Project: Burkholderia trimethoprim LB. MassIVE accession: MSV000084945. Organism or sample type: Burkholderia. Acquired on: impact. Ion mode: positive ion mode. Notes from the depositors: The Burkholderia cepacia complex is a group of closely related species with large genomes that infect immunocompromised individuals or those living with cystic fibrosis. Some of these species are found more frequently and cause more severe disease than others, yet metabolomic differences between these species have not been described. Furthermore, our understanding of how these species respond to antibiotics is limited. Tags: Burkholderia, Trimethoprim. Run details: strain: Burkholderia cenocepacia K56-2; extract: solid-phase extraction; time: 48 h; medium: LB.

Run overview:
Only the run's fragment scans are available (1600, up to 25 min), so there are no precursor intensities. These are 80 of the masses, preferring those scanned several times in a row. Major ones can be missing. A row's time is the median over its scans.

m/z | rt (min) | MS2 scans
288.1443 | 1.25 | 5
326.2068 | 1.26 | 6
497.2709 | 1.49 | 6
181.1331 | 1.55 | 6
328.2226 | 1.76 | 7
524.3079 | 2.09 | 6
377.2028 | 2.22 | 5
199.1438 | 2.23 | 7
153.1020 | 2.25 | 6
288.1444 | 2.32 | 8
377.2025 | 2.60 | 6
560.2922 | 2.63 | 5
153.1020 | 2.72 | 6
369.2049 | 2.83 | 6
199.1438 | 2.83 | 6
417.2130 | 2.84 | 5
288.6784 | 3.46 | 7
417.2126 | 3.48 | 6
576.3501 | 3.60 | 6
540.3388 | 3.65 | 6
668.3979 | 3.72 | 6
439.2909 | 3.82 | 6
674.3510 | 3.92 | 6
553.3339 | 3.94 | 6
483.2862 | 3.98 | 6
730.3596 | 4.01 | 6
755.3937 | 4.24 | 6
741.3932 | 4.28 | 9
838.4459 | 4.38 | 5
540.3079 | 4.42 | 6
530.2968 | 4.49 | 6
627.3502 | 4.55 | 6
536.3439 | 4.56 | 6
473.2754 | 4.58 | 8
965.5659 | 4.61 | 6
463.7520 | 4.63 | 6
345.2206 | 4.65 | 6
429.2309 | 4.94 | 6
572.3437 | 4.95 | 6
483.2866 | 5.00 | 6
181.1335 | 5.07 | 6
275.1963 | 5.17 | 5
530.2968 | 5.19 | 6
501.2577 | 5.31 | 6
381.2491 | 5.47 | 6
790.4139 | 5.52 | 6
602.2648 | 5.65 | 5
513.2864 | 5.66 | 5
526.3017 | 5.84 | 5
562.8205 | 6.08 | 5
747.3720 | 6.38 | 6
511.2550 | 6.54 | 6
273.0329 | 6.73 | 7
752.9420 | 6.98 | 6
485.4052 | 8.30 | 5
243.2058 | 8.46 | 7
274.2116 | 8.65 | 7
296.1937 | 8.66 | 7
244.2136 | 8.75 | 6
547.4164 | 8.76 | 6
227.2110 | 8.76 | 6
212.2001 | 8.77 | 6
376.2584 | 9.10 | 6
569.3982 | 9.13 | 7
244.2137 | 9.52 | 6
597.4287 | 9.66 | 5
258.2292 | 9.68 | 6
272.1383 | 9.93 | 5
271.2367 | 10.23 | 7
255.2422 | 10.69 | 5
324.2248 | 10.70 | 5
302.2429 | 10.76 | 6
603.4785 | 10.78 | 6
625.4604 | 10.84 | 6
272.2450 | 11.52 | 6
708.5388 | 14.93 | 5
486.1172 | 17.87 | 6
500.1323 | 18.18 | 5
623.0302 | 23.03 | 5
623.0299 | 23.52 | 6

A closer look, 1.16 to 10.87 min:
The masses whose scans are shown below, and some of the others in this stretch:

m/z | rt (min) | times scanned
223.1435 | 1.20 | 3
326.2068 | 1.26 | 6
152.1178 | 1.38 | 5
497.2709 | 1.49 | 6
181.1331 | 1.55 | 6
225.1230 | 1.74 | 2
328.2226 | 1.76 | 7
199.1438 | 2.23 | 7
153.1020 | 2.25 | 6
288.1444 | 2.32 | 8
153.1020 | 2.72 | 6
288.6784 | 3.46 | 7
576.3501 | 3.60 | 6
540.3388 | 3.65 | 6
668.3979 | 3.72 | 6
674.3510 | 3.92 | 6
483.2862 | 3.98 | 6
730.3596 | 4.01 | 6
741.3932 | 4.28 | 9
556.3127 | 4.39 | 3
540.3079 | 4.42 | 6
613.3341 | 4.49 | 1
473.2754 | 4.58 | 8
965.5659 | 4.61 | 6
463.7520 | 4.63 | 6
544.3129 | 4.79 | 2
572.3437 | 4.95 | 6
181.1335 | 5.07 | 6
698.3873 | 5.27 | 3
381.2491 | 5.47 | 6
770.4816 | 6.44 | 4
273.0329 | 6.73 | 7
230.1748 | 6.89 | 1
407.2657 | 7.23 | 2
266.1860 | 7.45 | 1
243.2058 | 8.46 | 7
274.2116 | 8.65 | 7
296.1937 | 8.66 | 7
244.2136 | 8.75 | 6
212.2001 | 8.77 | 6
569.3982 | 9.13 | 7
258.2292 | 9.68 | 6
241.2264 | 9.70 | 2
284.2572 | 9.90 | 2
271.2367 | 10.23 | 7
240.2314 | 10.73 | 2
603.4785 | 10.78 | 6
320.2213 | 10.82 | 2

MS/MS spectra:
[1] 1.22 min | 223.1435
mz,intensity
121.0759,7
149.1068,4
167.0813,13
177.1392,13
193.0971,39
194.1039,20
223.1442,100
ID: Ion formula C12H19N2O2+; adduct and structure open. (p = 1.00).
Annotated peaks:
- 121.0759: C7H9N2+
- 149.1068: C9H13N2+ loss of C3H6O2
- 167.0813: C8H11N2O2+ loss of C4H8
- 177.1392: C11H17N2+ loss of CH2O2
- 193.0971: C10H13N2O2+ loss of C2H6
- 194.1039: C10H14N2O2+•
- 223.1442: C12H19N2O2+ (precursor)

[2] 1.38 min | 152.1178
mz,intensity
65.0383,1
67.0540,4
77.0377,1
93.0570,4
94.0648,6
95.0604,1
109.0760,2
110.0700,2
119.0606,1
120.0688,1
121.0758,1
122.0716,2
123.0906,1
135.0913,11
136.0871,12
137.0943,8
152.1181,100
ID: C8H14N3+; most likely C8H13N3 as [M+H]+. No structure assigned. (p = 0.98).
Annotated peaks:
- 65.0383: C5H5+ loss of C3H9N3
- 67.0540: C5H7+ loss of C3H7N3
- 77.0377: C6H5+ loss of C2H9N3
- 93.0570: C6H7N+•
- 94.0648: C6H8N+ loss of C2H6N2
- 109.0760: C6H9N2+ loss of C2H5N
- 120.0688: C7H8N2+•
- 121.0758: C7H9N2+ loss of CH5N
- 122.0716: C6H8N3+ loss of C2H6
- 123.0906: C7H11N2+ loss of CH3N
- 135.0913: C8H11N2+ loss of NH3
- 136.0871: C7H10N3+ loss of CH4
- 137.0943: C7H11N3+•
- 152.1181: C8H14N3+ (precursor)

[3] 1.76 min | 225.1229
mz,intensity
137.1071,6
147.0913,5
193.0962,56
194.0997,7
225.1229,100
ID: C11H17N2O3+; most likely C11H16N2O3 as [M+H]+. No structure assigned. (p = 0.93).
Annotated peaks:
- 137.1071: C8H13N2+ loss of C3H4O3
- 147.0913: C9H11N2+ loss of C2H6O3
- 193.0962: C10H13N2O2+ loss of CH4O
- 225.1229: C11H17N2O3+ (precursor)

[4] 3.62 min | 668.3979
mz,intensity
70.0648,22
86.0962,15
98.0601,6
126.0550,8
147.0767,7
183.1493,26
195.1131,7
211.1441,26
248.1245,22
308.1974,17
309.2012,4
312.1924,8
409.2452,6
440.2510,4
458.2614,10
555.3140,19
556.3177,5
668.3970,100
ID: C31H54N7O9+; most likely C31H53N7O9 as [M+H]+. No structure assigned. (p = 0.93). Likely class: Polypeptides.
Annotated peaks:
- 70.0648: C4H8N+
- 86.0962: C5H12N+
- 98.0601: C5H8NO+
- 126.0550: C6H8NO2+
- 147.0767: C5H11N2O3+
- 183.1493: C10H19N2O+
- 195.1131: C10H15N2O2+
- 211.1441: C11H19N2O2+
- 308.1974: C16H26N3O3+
- 440.2510: C20H34N5O6+
- 458.2614: C20H36N5O7+
- 668.3970: C31H54N7O9+ (precursor)

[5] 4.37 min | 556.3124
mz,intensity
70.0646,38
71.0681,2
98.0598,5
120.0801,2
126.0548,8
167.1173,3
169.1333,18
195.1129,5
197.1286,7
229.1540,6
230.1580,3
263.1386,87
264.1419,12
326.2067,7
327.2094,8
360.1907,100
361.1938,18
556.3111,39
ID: C29H42N5O6+; most likely C29H41N5O6 as [M+H]+. No structure assigned. (p = 1.00). Likely class: Polypeptides.
Possible structures for C29H41N5O6 [M+H]+ (probability):
- CC(C)C(NC(=O)C1CCCN1)C(=O)N1CCCC1C(=O)N1CCCC1C(=O)NC(Cc1ccccc1)C(=O)O (in silico) 0.16
- CC(C)C(N)C(=O)N1CCCC1C(=O)N1CCCC1C(=O)N1CCCC1C(=O)NC(Cc1ccccc1)C(=O)O (in silico) 0.05
- something else 0.79
Annotated peaks:
- 70.0646: C4H8N+
- 98.0598: C5H8NO+
- 126.0548: C6H8NO2+
- 169.1333: C9H17N2O+
- 195.1129: C10H15N2O2+
- 197.1286: C10H17N2O2+
- 229.1540: C11H21N2O3+
- 263.1386: C14H19N2O3+
- 326.2067: C16H28N3O4+
- 327.2094: C25H27+
- 360.1907: C19H26N3O4+
- 556.3111: C29H42N5O6+ (precursor)

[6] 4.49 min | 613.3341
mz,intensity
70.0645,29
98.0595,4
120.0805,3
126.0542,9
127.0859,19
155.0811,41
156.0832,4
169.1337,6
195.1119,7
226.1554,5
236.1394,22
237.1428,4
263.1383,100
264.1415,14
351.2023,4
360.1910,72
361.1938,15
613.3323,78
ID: C31H45N6O7+; most likely C31H44N6O7 as [M+H]+. No structure assigned. (p = 0.91). Likely class: Polypeptides.
Possible structures for C31H44N6O7 [M+H]+ (probability):
- CC(C)C(NC(=O)C1CCCN1C(=O)CN)C(=O)N1CCCC1C(=O)N1CCCC1C(=O)NC(Cc1ccccc1)C(=O)O (in silico) 0.21
- something else 0.79
Annotated peaks:
- 70.0645: C4H8N+
- 98.0595: C5H8NO+
- 126.0542: C6H8NO2+
- 127.0859: C6H11N2O+
- 155.0811: C7H11N2O2+
- 169.1337: C9H17N2O+
- 195.1119: C10H15N2O2+
- 226.1554: C11H20N3O2+
- 236.1394: C12H18N3O2+
- 263.1383: C14H19N2O3+
- 351.2023: C17H27N4O4+
- 360.1910: C19H26N3O4+
- 613.3323: C31H45N6O7+ (precursor)

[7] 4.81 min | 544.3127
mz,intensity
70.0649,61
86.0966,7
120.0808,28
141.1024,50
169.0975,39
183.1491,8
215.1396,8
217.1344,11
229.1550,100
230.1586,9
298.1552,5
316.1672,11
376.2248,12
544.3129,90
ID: C28H42N5O6+; most likely C28H41N5O6 as [M+H]+. No structure assigned. (p = 1.00). Likely class: Polypeptides.
Possible structures for C28H41N5O6 [M+H]+ (probability):
- CC(C)CC(NC(=O)C1CCCN1C(=O)C(Cc1ccccc1)NC(=O)C1CCCN1C(=O)C(C)N)C(=O)O (in silico) 0.06
- CCC(C)C(NC(=O)C1CCCN1C(=O)C(Cc1ccccc1)NC(=O)C1CCCN1C(=O)C(C)N)C(=O)O (in silico) 0.06
- something else 0.88
Annotated peaks:
- 70.0649: C4H8N+
- 86.0966: C5H12N+
- 120.0808: C8H10N+
- 141.1024: C7H13N2O+
- 169.0975: C8H13N2O2+
- 183.1491: C10H19N2O+
- 215.1396: C10H19N2O3+
- 217.1344: C13H17N2O+
- 229.1550: C11H21N2O3+
- 298.1552: C17H20N3O2+
- 544.3129: C28H42N5O6+ (precursor)

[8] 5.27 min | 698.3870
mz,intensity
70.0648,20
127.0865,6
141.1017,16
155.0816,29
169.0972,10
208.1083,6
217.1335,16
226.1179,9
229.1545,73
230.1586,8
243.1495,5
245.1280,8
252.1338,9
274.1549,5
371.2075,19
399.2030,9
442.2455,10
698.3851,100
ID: C35H52N7O8+; most likely C35H51N7O8 as [M+H]+. No structure assigned. (p = 0.96). Likely class: Polypeptides.
Annotated peaks:
- 70.0648: C4H8N+
- 127.0865: C6H11N2O+
- 141.1017: C7H13N2O+
- 155.0816: C7H11N2O2+
- 169.0972: C8H13N2O2+
- 208.1083: C10H14N3O2+
- 217.1335: C13H17N2O+
- 226.1179: C10H16N3O3+
- 229.1545: C11H21N2O3+
- 243.1495: C15H19N2O+
- 245.1280: C14H17N2O2+
- 252.1338: C12H18N3O3+
- 274.1549: C15H20N3O2+
- 698.3851: C35H52N7O8+ (precursor)

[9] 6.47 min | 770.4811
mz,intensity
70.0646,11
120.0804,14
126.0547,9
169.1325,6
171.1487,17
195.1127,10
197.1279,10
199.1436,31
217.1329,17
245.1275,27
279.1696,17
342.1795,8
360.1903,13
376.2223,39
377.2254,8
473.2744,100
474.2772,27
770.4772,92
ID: C40H64N7O8+; most likely C40H63N7O8 as [M+H]+. No structure assigned. (p = 0.94). Likely class: Polypeptides.
Possible structures for C40H63N7O8 [M+H]+ (probability):
- CC(C)CC(NC(=O)C(Cc1ccccc1)NC(=O)C1CCCN1C(=O)C1CCCN1C(=O)C(NC(=O)C(NC(=O)C(N)C(C)C)C(C)C)C(C)C)C(=O)O (in silico) 0.15
- something else 0.85
Annotated peaks:
- 70.0646: C4H8N+
- 120.0804: C8H10N+
- 126.0547: C6H8NO2+
- 169.1325: C9H17N2O+
- 171.1487: C9H19N2O+
- 195.1127: C10H15N2O2+
- 197.1279: C10H17N2O2+
- 199.1436: C10H19N2O2+
- 217.1329: C13H17N2O+
- 245.1275: C14H17N2O2+
- 279.1696: C15H23N2O3+
- 360.1903: C19H26N3O4+
- 473.2744: C25H37N4O5+
- 770.4772: C40H64N7O8+ (precursor)

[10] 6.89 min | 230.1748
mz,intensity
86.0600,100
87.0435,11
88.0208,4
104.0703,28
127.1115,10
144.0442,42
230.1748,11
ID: C12H24NO3+; most likely C12H23NO3 as [M+H]+. No structure assigned. (p = 0.96). Likely class: Carboxylic acids and derivatives.
Possible structures for C12H23NO3 [M+H]+ (probability):
- GABA-C8:0, CCCCCCCC(=O)NCCCC(=O)O 0.40
- something else 0.60
Annotated peaks:
- 86.0600: C4H8NO+
- 87.0435: C4H7O2+
- 104.0703: C4H10NO2+
- 127.1115: C8H15O+
- 230.1748: C12H24NO3+ (precursor)

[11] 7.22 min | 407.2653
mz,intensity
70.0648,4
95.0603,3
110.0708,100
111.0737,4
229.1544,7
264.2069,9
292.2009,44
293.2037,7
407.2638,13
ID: C21H35N4O4+; most likely C21H34N4O4 as [M+H]+. No structure assigned. (p = 1.00). Likely class: Carboxylic acids and derivatives.
Possible structures for C21H34N4O4 [M+H]+ (probability):
- CCCCCCCCCC(=O)NC(Cc1cnc[nH]1)C(=O)N1CCCC1C(=O)O (in silico) 0.22
- something else 0.78
Annotated peaks:
- 70.0648: C4H8N+
- 110.0708: C5H8N3+
- 229.1544: C11H21N2O3+
- 264.2069: C15H26N3O+
- 292.2009: C16H26N3O2+
- 407.2638: C21H35N4O4+ (precursor)

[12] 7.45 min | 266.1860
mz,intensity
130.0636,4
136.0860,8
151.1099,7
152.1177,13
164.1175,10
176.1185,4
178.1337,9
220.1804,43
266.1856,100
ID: C14H24N3O2+; most likely C14H23N3O2 as [M+H]+. No structure assigned. (p = 0.97). Likely class: Carboxylic acids and derivatives.
Annotated peaks:
- 136.0860: C7H10N3+
- 151.1099: C8H13N3+•
- 152.1177: C8H14N3+
- 164.1175: C9H14N3+
- 176.1185: C10H14N3+ loss of C4H10O2
- 178.1337: C10H16N3+ loss of C4H8O2
- 220.1804: C13H22N3+ loss of CH2O2
- 266.1856: C14H24N3O2+ (precursor)

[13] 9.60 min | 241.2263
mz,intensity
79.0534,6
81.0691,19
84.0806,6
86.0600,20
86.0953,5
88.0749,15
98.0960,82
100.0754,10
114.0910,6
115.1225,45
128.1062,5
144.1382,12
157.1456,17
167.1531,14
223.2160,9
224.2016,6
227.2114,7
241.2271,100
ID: Tentative composition C14H29N2O+. (p = 0.78).
Annotated peaks:
- 79.0534: C6H7+
- 81.0691: C6H9+
- 84.0806: C5H10N+
- 86.0600: C4H8NO+
- 88.0749: C4H10NO+
- 98.0960: C6H12N+
- 100.0754: C5H10NO+
- 114.0910: C6H12NO+
- 115.1225: C6H15N2+
- 128.1062: C7H14NO+
- 144.1382: C8H18NO+ loss of C6H11N
- 223.2160: C14H27N2+ loss of H2O
- 224.2016: C14H26NO+ loss of NH3
- 227.2114: C13H27N2O+ loss of CH2
- 241.2271: C14H29N2O+ (precursor)

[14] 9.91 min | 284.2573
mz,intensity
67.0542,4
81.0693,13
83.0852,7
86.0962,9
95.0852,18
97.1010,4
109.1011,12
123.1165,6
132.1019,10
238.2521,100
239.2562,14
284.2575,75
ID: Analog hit: a known compound | CCC(C)C(NCC(C)CCC=C(C)C)C(=O)O | [M+H]+ | delta +28.0313 | +C2H4. Likely C17H33NO2, observed as [M+H]+. The link is tentative.
Annotated peaks:
- 81.0693: C6H9+
- 83.0852: C6H11+
- 86.0962: C5H12N+
- 95.0852: C7H11+
- 97.1010: C7H13+
- 109.1011: C8H13+
- 123.1165: C9H15+
- 132.1019: C6H14NO2+
- 238.2521: C16H32N+ loss of CH2O2
- 284.2575: C17H34NO2+ (precursor)

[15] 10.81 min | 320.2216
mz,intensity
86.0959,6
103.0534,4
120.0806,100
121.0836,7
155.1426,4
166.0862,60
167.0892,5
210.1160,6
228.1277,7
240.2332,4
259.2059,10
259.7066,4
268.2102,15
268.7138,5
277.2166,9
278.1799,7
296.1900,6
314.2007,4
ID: Formula C19H29NO3, ion [M+H]+. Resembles Phe-C10:0 (CCCCCCCCCC(=O)NC(Cc1ccccc1)C(=O)O) but not peak for peak; possibly an isomer.
Annotated peaks:
- 103.0534: C8H7+
- 120.0806: C8H10N+
- 155.1426: C10H19O+
- 166.0862: C9H12NO2+

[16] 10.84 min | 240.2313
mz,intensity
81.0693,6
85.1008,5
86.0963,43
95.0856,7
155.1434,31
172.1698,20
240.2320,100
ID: Ion formula C15H30NO+; adduct and structure open. (p = 1.00). Likely class: Fatty Acyls.
Annotated peaks:
- 81.0693: C6H9+
- 85.1008: C6H13+
- 86.0963: C5H12N+
- 95.0856: C7H11+
- 155.1434: C10H19O+ loss of C5H11N
- 172.1698: C10H22NO+ loss of C5H8
- 240.2320: C15H30NO+ (precursor)

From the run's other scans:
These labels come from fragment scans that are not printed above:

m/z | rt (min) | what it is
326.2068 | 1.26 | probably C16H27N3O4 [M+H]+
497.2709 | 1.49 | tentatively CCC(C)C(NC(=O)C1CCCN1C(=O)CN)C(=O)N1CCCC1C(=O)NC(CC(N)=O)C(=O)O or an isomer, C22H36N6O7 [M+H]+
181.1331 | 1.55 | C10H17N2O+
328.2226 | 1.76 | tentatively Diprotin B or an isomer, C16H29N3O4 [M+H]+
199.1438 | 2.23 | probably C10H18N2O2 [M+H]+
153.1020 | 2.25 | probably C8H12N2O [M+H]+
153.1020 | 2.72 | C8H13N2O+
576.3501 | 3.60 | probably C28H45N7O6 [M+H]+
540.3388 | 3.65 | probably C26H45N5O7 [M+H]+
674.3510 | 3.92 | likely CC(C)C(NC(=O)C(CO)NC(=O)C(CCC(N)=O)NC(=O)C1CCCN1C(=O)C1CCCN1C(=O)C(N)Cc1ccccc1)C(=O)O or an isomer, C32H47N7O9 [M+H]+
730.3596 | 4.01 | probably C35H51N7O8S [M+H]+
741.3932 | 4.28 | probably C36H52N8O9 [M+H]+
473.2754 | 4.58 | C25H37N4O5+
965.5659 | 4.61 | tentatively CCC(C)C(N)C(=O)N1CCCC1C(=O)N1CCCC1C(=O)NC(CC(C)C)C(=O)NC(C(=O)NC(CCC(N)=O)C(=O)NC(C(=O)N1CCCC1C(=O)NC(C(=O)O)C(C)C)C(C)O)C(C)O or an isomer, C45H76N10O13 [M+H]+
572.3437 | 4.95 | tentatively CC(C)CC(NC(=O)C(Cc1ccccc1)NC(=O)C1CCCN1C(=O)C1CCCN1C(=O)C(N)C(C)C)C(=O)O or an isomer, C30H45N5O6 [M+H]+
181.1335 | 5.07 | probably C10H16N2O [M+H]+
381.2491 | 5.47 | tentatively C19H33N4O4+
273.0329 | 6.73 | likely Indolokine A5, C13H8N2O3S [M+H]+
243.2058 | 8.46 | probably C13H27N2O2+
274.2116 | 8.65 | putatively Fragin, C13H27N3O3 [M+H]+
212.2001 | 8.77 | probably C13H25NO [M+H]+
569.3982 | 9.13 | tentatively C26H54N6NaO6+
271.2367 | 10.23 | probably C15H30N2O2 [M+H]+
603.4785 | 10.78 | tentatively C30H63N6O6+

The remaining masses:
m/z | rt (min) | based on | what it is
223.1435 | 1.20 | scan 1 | C12H19N2O2+
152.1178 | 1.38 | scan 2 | probably C8H13N3 [M+H]+
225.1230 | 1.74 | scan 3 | probably C11H16N2O3 [M+H]+
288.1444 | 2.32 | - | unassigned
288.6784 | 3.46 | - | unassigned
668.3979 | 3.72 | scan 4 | probably C31H53N7O9 [M+H]+
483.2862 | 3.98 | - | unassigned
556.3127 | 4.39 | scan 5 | probably C29H41N5O6 [M+H]+
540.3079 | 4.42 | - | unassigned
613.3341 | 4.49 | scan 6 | probably C31H44N6O7 [M+H]+
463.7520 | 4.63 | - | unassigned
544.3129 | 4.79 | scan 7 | probably C28H41N5O6 [M+H]+
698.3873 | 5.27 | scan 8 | probably C35H51N7O8 [M+H]+
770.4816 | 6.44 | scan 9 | probably C40H63N7O8 [M+H]+
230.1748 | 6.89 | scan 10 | probably C12H23NO3 [M+H]+
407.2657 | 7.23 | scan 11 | probably C21H34N4O4 [M+H]+
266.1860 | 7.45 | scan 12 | probably C14H23N3O2 [M+H]+
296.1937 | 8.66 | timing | probably [M+Na]+ of the molecule that gives 274.2116 (putatively Fragin)
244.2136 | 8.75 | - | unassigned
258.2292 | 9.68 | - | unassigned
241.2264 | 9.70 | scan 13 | tentatively C14H29N2O+
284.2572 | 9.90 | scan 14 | probably C17H33NO2 [M+H]+
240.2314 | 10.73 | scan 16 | C15H30NO+
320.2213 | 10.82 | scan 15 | tentatively Phe-C10:0 or an isomer, C19H29NO3 [M+H]+

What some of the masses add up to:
- At 8.65 min, 2 masses probably come from one molecule, putatively Fragin (C13H27N3O3): 274.2116 [M+H]+ and 296.1937 [M+Na]+.